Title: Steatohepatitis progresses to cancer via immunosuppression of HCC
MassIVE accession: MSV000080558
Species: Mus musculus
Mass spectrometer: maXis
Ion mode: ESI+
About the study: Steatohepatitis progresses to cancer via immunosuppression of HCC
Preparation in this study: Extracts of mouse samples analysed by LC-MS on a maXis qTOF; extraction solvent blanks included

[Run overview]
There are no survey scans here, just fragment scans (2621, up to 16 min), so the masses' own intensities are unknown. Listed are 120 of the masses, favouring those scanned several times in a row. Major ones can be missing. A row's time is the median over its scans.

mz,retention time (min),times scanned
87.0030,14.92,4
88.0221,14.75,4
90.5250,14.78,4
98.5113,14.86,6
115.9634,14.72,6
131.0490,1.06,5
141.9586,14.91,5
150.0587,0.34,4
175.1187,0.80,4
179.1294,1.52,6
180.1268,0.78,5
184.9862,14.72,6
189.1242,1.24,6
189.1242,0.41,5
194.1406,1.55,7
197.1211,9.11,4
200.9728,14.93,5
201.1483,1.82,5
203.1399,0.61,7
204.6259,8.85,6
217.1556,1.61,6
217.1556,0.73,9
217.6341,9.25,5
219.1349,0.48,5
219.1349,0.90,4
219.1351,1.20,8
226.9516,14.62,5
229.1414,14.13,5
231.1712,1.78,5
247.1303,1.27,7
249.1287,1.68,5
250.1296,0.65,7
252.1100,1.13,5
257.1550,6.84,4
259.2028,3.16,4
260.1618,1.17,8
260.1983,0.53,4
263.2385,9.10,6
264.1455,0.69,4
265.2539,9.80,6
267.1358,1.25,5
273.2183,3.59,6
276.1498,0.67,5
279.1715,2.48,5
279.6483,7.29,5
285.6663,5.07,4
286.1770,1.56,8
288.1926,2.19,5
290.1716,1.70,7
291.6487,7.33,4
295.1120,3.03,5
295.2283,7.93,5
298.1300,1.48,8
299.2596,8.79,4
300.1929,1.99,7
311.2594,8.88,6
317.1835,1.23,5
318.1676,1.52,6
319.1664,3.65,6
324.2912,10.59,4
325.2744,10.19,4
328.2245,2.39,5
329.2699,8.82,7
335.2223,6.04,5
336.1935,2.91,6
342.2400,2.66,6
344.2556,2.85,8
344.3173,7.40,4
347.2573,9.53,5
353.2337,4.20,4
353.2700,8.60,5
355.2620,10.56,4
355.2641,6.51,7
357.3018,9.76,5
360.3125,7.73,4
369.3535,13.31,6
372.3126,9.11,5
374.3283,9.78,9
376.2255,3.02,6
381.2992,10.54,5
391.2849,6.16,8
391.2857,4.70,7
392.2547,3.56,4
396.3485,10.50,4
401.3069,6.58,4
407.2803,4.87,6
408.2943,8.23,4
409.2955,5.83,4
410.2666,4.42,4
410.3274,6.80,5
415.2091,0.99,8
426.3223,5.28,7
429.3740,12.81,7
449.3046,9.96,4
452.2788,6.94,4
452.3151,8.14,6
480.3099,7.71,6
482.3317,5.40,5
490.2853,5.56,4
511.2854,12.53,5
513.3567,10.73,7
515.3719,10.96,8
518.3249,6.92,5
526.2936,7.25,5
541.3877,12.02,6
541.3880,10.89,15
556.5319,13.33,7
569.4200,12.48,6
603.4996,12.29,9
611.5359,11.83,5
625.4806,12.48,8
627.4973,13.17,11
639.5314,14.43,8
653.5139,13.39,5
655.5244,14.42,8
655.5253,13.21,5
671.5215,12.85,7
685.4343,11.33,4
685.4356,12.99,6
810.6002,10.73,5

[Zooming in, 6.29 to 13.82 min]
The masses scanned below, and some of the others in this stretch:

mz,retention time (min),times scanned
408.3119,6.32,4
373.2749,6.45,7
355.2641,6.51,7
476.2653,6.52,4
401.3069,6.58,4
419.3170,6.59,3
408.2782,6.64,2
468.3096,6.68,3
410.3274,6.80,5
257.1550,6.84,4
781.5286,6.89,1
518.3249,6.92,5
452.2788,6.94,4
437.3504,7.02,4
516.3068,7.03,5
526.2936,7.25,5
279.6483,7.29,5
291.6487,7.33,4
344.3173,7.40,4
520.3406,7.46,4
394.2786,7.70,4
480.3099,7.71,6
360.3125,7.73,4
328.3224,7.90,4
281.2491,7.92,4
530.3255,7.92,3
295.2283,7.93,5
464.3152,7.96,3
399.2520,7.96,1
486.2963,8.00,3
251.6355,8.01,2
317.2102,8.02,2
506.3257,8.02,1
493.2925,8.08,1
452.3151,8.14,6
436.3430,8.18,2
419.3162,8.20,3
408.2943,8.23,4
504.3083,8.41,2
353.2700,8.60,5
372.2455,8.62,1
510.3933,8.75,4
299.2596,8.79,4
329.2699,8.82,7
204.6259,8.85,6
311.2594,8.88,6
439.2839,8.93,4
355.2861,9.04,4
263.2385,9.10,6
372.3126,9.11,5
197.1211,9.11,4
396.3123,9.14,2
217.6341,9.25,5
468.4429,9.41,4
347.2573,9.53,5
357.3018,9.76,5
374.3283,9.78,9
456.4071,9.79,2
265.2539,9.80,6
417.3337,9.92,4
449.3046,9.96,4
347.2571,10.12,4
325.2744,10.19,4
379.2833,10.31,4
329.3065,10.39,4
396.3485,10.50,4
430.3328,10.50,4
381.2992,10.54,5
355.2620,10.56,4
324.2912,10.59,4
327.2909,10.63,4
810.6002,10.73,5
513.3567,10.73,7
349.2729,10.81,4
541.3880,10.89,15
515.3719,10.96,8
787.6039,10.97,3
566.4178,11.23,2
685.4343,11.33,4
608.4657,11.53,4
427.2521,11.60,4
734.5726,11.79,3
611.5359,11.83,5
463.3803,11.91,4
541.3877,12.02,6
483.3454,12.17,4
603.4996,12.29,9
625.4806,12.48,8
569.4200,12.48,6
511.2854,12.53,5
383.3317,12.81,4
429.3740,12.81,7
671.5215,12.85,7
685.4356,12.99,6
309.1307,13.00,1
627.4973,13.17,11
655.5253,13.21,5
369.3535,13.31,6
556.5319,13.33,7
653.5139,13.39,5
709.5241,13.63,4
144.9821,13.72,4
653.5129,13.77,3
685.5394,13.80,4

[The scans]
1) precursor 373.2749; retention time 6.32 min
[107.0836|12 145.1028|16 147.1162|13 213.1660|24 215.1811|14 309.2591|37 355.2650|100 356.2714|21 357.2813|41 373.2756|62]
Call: The ion is C24H37O3+. Confidence 0.99. Likely class: Steroids and steroid derivatives.
Assigned peaks:
- 373.2756 C24H37O3+ precursor
- 356.2714 C24H36O2+•
- 355.2650 C24H35O2+ (loss of H2O)
- 309.2591 C23H33+ (loss of CH2O2 + H2O)
- 147.1162 C11H15+

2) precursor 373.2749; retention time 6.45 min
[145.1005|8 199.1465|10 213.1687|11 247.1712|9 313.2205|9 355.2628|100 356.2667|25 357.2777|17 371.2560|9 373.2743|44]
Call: The ion is C24H37O3+. Confidence 0.99. Likely class: Steroids and steroid derivatives.
Assigned peaks:
- 373.2743 C24H37O3+ precursor
- 355.2628 C24H35O2+ (loss of H2O)
- 145.1005 C11H13+

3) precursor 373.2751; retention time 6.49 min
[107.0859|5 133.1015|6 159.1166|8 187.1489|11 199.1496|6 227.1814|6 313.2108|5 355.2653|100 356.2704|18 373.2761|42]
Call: The ion is C24H37O3+. Confidence 1.00. Likely class: Steroids and steroid derivatives.
Assigned peaks:
- 373.2761 C24H37O3+ precursor
- 355.2653 C24H35O2+ (loss of H2O)
- 187.1489 C14H19+
- 159.1166 C12H15+
- 133.1015 C10H13+
- 107.0859 C8H11+

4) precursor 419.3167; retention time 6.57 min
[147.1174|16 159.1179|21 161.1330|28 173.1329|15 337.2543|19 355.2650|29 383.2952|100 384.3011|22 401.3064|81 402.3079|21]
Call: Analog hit: Muricholic acid | CC(CCC(=O)O)C1CCC2C3C(O)C(O)C4CC(O)CCC4(C)C3CCC12C | [M+H-H2O]+ | delta +28.0313 | +C2H4. That gives C26H43O4+. The formula is firmer than the structure.
Assigned peaks:
- 401.3064 C26H41O3+ (loss of H2O)
- 383.2952 C26H39O2+ (loss of 2 H2O)
- 355.2650 C24H35O2+
- 337.2543 C24H33O+
- 173.1329 C13H17+
- 161.1330 C12H17+
- 147.1174 C11H15+

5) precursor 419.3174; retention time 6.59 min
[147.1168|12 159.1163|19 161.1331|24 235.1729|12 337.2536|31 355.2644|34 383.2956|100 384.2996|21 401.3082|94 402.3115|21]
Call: Likely formula C26H42O4 ([M+H]+, ion C26H43O4+). Confidence 0.90. Likely class: Steroids and steroid derivatives.
Assigned peaks:
- 383.2956 C26H39O2+ (loss of 2 H2O)
- 355.2644 C24H35O2+
- 337.2536 C24H33O+
- 161.1331 C12H17+
- 159.1163 C12H15+
- 147.1168 C11H15+

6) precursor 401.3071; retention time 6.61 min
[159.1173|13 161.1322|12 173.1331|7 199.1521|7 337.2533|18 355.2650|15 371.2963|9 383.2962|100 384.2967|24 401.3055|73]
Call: Comes out with scan 5, and the two masses fit one molecule, C26H42O4, as [M+H]+ there and [M+H-H2O]+ here. The ion is then C26H41O3+.
Assigned peaks:
- 401.3055 C26H41O3+ precursor
- 383.2962 C26H39O2+ (loss of H2O)
- 371.2963 C25H39O2+ (loss of CH2O)
- 355.2650 C24H35O2+ (loss of C2H6O)
- 337.2533 C24H33O+
- 173.1331 C13H17+
- 161.1322 C12H17+
- 159.1173 C12H15+

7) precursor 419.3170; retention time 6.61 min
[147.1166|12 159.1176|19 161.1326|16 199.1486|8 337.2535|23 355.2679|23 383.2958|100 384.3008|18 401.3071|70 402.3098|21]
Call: Likely formula C26H42O4 ([M+H]+, ion C26H43O4+). Confidence 0.90. Likely class: Steroids and steroid derivatives.
Assigned peaks:
- 401.3071 C26H41O3+ (loss of H2O)
- 383.2958 C26H39O2+ (loss of 2 H2O)
- 337.2535 C24H33O+
- 199.1486 C15H19+
- 161.1326 C12H17+
- 159.1176 C12H15+
- 147.1166 C11H15+

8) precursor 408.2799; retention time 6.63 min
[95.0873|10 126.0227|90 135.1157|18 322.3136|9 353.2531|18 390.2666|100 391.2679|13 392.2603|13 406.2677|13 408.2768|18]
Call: The ion is C20H42NO5S+. Confidence 0.95.
Assigned peaks:
- 408.2768 C20H42NO5S+ precursor
- 390.2666 C20H40NO4S+ (loss of H2O)
- 126.0227 C2H8NO3S+
Ranked candidates for C20H41NO5S [M+H]+:
- CCCCCCCCCCCCCCCC(O)CC(=O)NCCS(=O)(=O)O (in silico) 11%
- something else 89%

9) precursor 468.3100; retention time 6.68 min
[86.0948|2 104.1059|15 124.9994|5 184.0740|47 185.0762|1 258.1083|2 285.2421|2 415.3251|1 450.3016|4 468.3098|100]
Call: LPC 14:0, C22H46NO7P, [M+H]+; lysophosphatidylcholine by its class-specific fragments. Branching and the place of the chain on the backbone are not determined.
Assigned peaks:
- 468.3098 C22H47NO7P+ precursor
- 285.2421 C17H33O3+
- 184.0740 C5H15NO4P+
- 124.9994 C2H6O4P+

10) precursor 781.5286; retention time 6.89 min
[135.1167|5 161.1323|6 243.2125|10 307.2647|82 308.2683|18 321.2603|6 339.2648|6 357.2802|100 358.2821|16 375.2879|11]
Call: Fragments with one fitting formula: 161.1323 C12H17+, 135.1167 C10H15+.

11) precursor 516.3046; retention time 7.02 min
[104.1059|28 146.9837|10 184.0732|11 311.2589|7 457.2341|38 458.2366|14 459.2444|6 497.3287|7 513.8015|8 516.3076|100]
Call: A weak lead: LPC 16:1, C24H48NO7P, [M+Na]+.

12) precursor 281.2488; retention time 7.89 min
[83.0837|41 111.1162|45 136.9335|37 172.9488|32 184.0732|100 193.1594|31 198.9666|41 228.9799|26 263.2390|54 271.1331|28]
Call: Fragments with one fitting formula: 111.1162 C8H15+.

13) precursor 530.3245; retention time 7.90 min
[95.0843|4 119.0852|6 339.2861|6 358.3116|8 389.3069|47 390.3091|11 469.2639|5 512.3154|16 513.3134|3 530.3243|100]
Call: [M+H]+ of LPE 22:4, C27H48NO7P. Confidence 0.92.
Assigned peaks:
- 530.3243 C27H49NO7P+ precursor
- 512.3154 C27H47NO6P+ (loss of H2O)
- 389.3069 C25H41O3+
- 358.3116 C24H40NO+
- 119.0852 C9H11+

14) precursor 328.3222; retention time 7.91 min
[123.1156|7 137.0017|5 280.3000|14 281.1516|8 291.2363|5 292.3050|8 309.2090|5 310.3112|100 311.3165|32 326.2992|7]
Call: Likely formula C20H41NO2 ([M+H]+, ion C20H42NO2+). Confidence 0.81.
Assigned peaks:
- 310.3112 C20H40NO+ (loss of H2O)
- 280.3000 C19H38N+ (loss of CH4O2)
Ranked candidates for C20H41NO2 [M+H]+:
- N,N-Dimethylsphingosine, CCCCCCCCCCCCCC=CC(O)C(CO)N(C)C 10%
- something else 90%

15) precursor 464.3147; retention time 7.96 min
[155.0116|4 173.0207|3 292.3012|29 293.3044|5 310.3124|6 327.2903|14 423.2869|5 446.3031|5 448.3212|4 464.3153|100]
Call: A weak lead: LPE O-18:2, C23H46NO6P, [M+H]+. Confidence 0.56.
Assigned peaks:
- 464.3153 C23H47NO6P+ precursor
- 446.3031 C23H45NO5P+ (loss of H2O)
- 423.2869 C21H44O6P+ (loss of C2H3N)
- 327.2903 C20H39O3+
- 292.3012 C20H38N+
- 173.0207 C3H10O6P+

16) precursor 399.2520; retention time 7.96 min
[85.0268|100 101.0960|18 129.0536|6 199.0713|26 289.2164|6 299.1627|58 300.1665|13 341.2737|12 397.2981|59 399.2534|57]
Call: Tentative composition C18H40O7P+. Some main peaks are unassigned, so the spectrum may be mixed.

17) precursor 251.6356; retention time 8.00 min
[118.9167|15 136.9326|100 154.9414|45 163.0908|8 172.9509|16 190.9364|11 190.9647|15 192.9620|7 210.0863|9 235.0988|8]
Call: Likely inorganic or metal-containing ion. Confidence 0.80.

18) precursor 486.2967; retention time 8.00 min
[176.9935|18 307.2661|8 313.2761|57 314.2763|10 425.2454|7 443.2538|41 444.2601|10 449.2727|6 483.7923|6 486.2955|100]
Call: Comes out with scan 15, and together they fit one molecule, C23H46NO6P, as [M+H]+ there and [M+Na]+ here. Likely the lipid LPE O-18:2 (C23H46NO6P, [M+Na]+). Confidence 0.76.
Assigned peaks:
- 486.2955 C23H46NNaO6P+ precursor
- 443.2538 C21H41NaO6P+ (loss of C2H5N)
- 313.2761 C22H35N+•

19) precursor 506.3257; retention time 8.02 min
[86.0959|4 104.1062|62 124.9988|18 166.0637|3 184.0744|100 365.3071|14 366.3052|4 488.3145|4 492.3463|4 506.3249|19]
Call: The ion is C25H49NO7P+. Confidence 0.99. Likely class: Glycerophospholipids.
Assigned peaks:
- 506.3249 C25H49NO7P+ precursor
- 488.3145 C25H47NO6P+ (loss of H2O)
- 365.3071 C23H41O3+
- 184.0744 C5H15NO4P+
- 124.9988 C2H6O4P+
- 104.1062 C5H14NO+
- 86.0959 C5H12N+

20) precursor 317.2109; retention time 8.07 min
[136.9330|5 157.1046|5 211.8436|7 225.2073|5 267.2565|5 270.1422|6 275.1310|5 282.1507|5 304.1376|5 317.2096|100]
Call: Tentative composition C20H29O3+. This scan alone may not settle the call.

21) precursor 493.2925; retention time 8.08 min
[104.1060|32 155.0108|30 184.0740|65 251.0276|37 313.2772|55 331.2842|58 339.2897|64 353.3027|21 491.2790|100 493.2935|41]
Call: Fragments with one fitting formula: 104.1060 C5H14NO+. Often a marker: 104.1060 (choline); isomers are possible.

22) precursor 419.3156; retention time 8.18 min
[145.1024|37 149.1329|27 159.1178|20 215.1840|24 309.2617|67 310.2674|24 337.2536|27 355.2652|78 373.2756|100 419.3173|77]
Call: Likely formula C26H42O4 ([M+H]+, ion C26H43O4+). Confidence 0.78. Likely class: Steroids and steroid derivatives. This scan alone may not settle the call.
Assigned peaks:
- 419.3173 C26H43O4+ precursor
- 373.2756 C24H37O3+ (loss of C2H6O)
- 355.2652 C24H35O2+
- 337.2536 C24H33O+
- 159.1178 C12H15+
- 149.1329 C11H17+
Ranked candidates for C26H42O4 [M+H]+:
- CCOC(=O)CCC(C)C1CCC2C3CCC4CC(O)CCC4(C)C3CC(=O)C12C (in silico) 11%
- CC(=O)OC1CCC2(C)C(CCC3C2CCC2(C)C(C(C)CCC(=O)O)CCC32)C1 6%
- COC(=O)CCC(C)C1CCC2C3CCC4CC(C=O)CCC4(C)C3CC(O)C12C 3%
- something else 80%

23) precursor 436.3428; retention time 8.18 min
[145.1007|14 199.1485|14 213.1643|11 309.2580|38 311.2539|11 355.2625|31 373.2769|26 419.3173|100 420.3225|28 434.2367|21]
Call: Appears at about the same time as scan 22, and together they fit one molecule, C26H42O4, as [M+H]+ there and [M+NH4]+ here. The ion is then C26H46NO4+.
Assigned peaks:
- 419.3173 C26H43O4+ (loss of NH3)
- 355.2625 C24H35O2+
- 309.2580 C23H33+
- 213.1643 C16H21+
- 199.1485 C15H19+
- 145.1007 C11H13+
Ranked candidates for C26H42O4 [M+NH4]+:
- CCOC(=O)CCC(C)C1CCC2C3CCC4CC(O)CCC4(C)C3CC(=O)C12C (in silico) 10%
- something else 90%

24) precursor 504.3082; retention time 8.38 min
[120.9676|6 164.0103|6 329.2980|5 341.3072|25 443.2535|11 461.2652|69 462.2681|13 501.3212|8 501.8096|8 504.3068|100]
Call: [M+Na]+ of C23H48NO7P. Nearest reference: LPE 18:0; the fit is partial. Belongs to lysophosphatidylethanolamine.
Assigned peaks:
- 504.3068 C23H48NNaO7P+ precursor
- 461.2652 C21H43NaO7P+ (loss of C2H5N)
- 443.2535 C21H41NaO6P+ (loss of C2H7NO)
- 120.9676 C2H2O4P+

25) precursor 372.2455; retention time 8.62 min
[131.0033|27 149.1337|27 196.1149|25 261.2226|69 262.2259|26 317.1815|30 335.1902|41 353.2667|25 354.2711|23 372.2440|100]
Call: Tentative composition C23H35NOP+. May be an in-source fragment.

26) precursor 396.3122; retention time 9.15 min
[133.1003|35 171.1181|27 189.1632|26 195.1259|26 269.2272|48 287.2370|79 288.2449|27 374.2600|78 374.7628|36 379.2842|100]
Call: The ion is C23H42NO4+. Confidence 0.99.
Assigned peaks:
- 379.2842 C23H39O4+ (loss of NH3)
- 288.2449 C20H32O+•
- 287.2370 C20H31O+
- 269.2272 C20H29+
- 195.1259 C11H17NO2+•
- 189.1632 C14H21+
- 133.1003 C10H13+

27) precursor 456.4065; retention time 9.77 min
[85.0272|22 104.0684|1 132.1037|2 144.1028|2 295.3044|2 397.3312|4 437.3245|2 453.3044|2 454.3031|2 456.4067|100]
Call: CAR 20:0, C27H53NO4, [M+H]+; acylcarnitine by its class-specific fragments.
Assigned peaks:
- 456.4067 C27H54NO4+ precursor
- 397.3312 C24H45O4+ (loss of C3H9N)
- 144.1028 C7H14NO2+

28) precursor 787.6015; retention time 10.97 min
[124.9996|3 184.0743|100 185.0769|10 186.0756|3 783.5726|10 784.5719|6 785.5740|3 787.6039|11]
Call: Tentative composition C44H85NO8P+. Confidence 0.86. Likely class: Glycerophospholipids. The selected precursor is its M+1 isotope peak.

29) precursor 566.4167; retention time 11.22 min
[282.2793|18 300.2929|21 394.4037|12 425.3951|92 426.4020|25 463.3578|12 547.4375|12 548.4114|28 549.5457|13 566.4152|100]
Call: Lipid: LPE 24:0 (C29H60NO7P, [M+H]+).
Assigned peaks:
- 566.4152 C29H61NO7P+ precursor
- 394.4037 C26H52NO+
- 282.2793 C18H36NO+

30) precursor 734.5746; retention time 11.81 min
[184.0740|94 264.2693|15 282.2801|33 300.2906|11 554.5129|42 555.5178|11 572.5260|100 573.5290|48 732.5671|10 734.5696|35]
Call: phosphatidylcholine; PC 32:0; C40H80NO8P; [M+H]+. Only the total of carbons and double bonds is known.
Assigned peaks:
- 572.5260 C34H70NO5+
- 554.5129 C34H68NO4+
- 300.2906 C18H38NO2+
- 282.2801 C18H36NO+
- 264.2693 C18H34N+
- 184.0740 C5H15NO4P+

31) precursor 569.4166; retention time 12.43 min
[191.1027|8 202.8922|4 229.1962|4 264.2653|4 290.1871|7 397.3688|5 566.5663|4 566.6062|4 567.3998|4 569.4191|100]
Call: No annotation.

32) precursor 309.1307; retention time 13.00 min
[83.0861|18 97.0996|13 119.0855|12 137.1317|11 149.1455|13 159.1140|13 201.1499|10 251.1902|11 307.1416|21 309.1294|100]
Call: Fragments with one fitting formula: 137.1317 C10H17+, 119.0855 C9H11+, 83.0861 C6H11+.

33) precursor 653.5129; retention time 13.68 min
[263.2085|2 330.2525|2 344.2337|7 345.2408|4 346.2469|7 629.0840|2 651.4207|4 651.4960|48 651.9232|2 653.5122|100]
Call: Ranked ion formulas (unconfirmed): C37H69N2O7+, score 0.13.

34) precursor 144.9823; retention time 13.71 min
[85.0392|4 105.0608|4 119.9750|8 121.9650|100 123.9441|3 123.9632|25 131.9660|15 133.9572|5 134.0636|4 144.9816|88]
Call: Likely inorganic or metal-containing ion. Confidence 0.80.

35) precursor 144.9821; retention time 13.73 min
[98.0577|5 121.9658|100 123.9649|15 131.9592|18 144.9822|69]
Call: Likely inorganic or metal-containing ion. Confidence 0.80.

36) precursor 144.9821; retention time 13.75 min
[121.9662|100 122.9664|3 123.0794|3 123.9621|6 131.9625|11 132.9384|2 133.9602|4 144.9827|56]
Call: Likely inorganic or metal-containing ion. Confidence 0.80.

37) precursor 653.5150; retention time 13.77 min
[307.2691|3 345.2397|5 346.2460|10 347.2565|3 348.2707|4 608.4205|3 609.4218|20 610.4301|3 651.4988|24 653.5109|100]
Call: Tentative composition C40H70NaO5+. This ion alone may not settle the call.

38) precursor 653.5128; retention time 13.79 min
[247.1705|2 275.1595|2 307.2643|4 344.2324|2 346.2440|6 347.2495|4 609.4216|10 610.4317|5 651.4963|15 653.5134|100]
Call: Tentative composition C40H70NaO5+. This ion alone may not settle the call.

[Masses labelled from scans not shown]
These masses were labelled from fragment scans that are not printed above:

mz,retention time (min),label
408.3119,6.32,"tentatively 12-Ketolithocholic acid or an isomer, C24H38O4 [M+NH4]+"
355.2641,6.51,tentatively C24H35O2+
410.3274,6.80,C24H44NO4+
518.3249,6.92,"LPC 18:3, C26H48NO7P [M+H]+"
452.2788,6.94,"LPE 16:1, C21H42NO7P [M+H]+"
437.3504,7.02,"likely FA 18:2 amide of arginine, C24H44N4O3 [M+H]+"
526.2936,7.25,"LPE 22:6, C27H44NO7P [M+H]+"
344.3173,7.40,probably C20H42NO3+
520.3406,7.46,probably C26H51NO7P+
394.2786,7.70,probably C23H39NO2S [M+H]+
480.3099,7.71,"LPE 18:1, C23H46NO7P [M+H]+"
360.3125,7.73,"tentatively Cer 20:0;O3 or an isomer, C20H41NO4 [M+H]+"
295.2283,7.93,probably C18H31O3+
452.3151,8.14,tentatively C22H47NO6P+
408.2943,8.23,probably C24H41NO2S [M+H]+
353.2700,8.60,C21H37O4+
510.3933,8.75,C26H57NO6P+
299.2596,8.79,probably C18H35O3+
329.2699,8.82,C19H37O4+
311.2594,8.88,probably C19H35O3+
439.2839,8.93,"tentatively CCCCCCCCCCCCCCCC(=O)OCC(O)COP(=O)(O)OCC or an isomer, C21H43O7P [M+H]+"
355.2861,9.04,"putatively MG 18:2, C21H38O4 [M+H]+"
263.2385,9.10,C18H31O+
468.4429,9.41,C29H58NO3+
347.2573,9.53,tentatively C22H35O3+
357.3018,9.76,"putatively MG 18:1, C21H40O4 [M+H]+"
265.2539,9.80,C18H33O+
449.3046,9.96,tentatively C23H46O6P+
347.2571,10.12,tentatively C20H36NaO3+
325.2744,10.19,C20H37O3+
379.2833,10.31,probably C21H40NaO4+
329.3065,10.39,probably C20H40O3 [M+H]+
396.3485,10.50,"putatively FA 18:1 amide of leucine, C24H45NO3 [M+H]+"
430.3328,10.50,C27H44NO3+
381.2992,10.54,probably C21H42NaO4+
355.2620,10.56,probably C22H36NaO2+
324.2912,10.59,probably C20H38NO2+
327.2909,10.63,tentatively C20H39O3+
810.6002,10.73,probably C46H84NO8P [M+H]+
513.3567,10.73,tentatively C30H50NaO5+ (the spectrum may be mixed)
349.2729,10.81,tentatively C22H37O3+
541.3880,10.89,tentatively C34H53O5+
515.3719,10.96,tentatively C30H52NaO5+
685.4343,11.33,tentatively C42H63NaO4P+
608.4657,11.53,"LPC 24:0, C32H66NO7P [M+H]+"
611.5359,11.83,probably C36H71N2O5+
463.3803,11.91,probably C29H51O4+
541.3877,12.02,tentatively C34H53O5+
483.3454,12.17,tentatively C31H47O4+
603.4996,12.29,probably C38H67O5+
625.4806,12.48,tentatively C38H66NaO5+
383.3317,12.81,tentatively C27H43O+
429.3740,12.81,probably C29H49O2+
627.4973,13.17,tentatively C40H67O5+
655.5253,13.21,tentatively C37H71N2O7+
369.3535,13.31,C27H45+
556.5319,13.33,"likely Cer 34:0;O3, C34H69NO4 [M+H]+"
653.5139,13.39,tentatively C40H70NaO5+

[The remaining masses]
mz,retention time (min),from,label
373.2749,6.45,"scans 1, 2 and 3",C24H37O3+
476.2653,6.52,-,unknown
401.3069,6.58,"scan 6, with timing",probably [M+H-H2O]+ of the molecule that gives 419.3170 (C26H42O4)
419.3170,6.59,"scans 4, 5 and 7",probably C26H42O4 [M+H]+
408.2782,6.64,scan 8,C20H42NO5S+
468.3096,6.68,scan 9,"LPC 14:0, C22H46NO7P [M+H]+"
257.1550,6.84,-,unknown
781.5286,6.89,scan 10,unknown
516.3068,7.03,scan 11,"tentatively LPC 16:1, C24H48NO7P [M+Na]+"
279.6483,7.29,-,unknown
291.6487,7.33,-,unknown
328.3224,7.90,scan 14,probably C20H41NO2 [M+H]+
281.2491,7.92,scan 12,unknown
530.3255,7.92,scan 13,"LPE 22:4, C27H48NO7P [M+H]+"
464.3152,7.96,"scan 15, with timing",probably [M+H]+ of the molecule that gives 486.2963 (likely LPE O-18:2)
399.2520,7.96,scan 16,tentatively C18H40O7P+ (the spectrum may be mixed)
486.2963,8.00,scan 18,"likely LPE O-18:2, C23H46NO6P [M+Na]+"
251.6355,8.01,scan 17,probably an inorganic or metal-containing ion
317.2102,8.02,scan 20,tentatively C20H29O3+
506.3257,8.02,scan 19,C25H49NO7P+
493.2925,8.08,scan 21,unknown
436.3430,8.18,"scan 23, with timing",probably [M+NH4]+ of the molecule that gives 419.3162 (C26H42O4)
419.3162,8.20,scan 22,probably C26H42O4 [M+H]+
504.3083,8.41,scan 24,"tentatively LPE 18:0 or an isomer, C23H48NO7P [M+Na]+"
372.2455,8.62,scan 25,tentatively C23H35NOP+
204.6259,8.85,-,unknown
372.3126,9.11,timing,probably [M+NH4]+ of the molecule that gives 355.2861 (putatively MG 18:2)
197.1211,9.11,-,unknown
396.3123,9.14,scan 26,C23H42NO4+
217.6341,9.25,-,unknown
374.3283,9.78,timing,probably [M+NH4]+ of the molecule that gives 357.3018 (putatively MG 18:1)
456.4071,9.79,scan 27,"CAR 20:0, C27H53NO4 [M+H]+"
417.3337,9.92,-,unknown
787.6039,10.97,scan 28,perhaps an isotope peak of C44H85NO8P+
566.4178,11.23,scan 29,"LPE 24:0, C29H60NO7P [M+H]+"
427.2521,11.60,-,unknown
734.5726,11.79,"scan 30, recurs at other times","PC 32:0, C40H80NO8P [M+H]+ (perhaps background, or a peak's tail)"
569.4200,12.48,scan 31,unknown
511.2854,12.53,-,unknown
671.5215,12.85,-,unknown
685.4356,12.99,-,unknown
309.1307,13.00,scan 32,unknown
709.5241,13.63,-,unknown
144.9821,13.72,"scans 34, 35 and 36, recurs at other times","probably an inorganic or metal-containing ion (perhaps background, or a peak's tail)"
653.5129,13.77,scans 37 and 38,tentatively C40H70NaO5+
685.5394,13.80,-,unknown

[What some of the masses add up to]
- At 6.59 min, 2 masses probably come from one molecule, C26H42O4: 419.3170 [M+H]+ and 401.3069 [M+H-H2O]+.
- At 8.00 min, 2 masses probably come from one molecule, likely LPE O-18:2 (C23H46NO6P): 486.2963 [M+Na]+ and 464.3152 [M+H]+.
- At 8.20 min, 2 masses probably come from one molecule, C26H42O4: 419.3162 [M+H]+ and 436.3430 [M+NH4]+.
- At 9.04 min, 2 masses probably come from one molecule, putatively MG 18:2 (C21H38O4): 355.2861 [M+H]+ and 372.3126 [M+NH4]+.
- At 9.76 min, 2 masses probably come from one molecule, putatively MG 18:1 (C21H40O4): 357.3018 [M+H]+ and 374.3283 [M+NH4]+.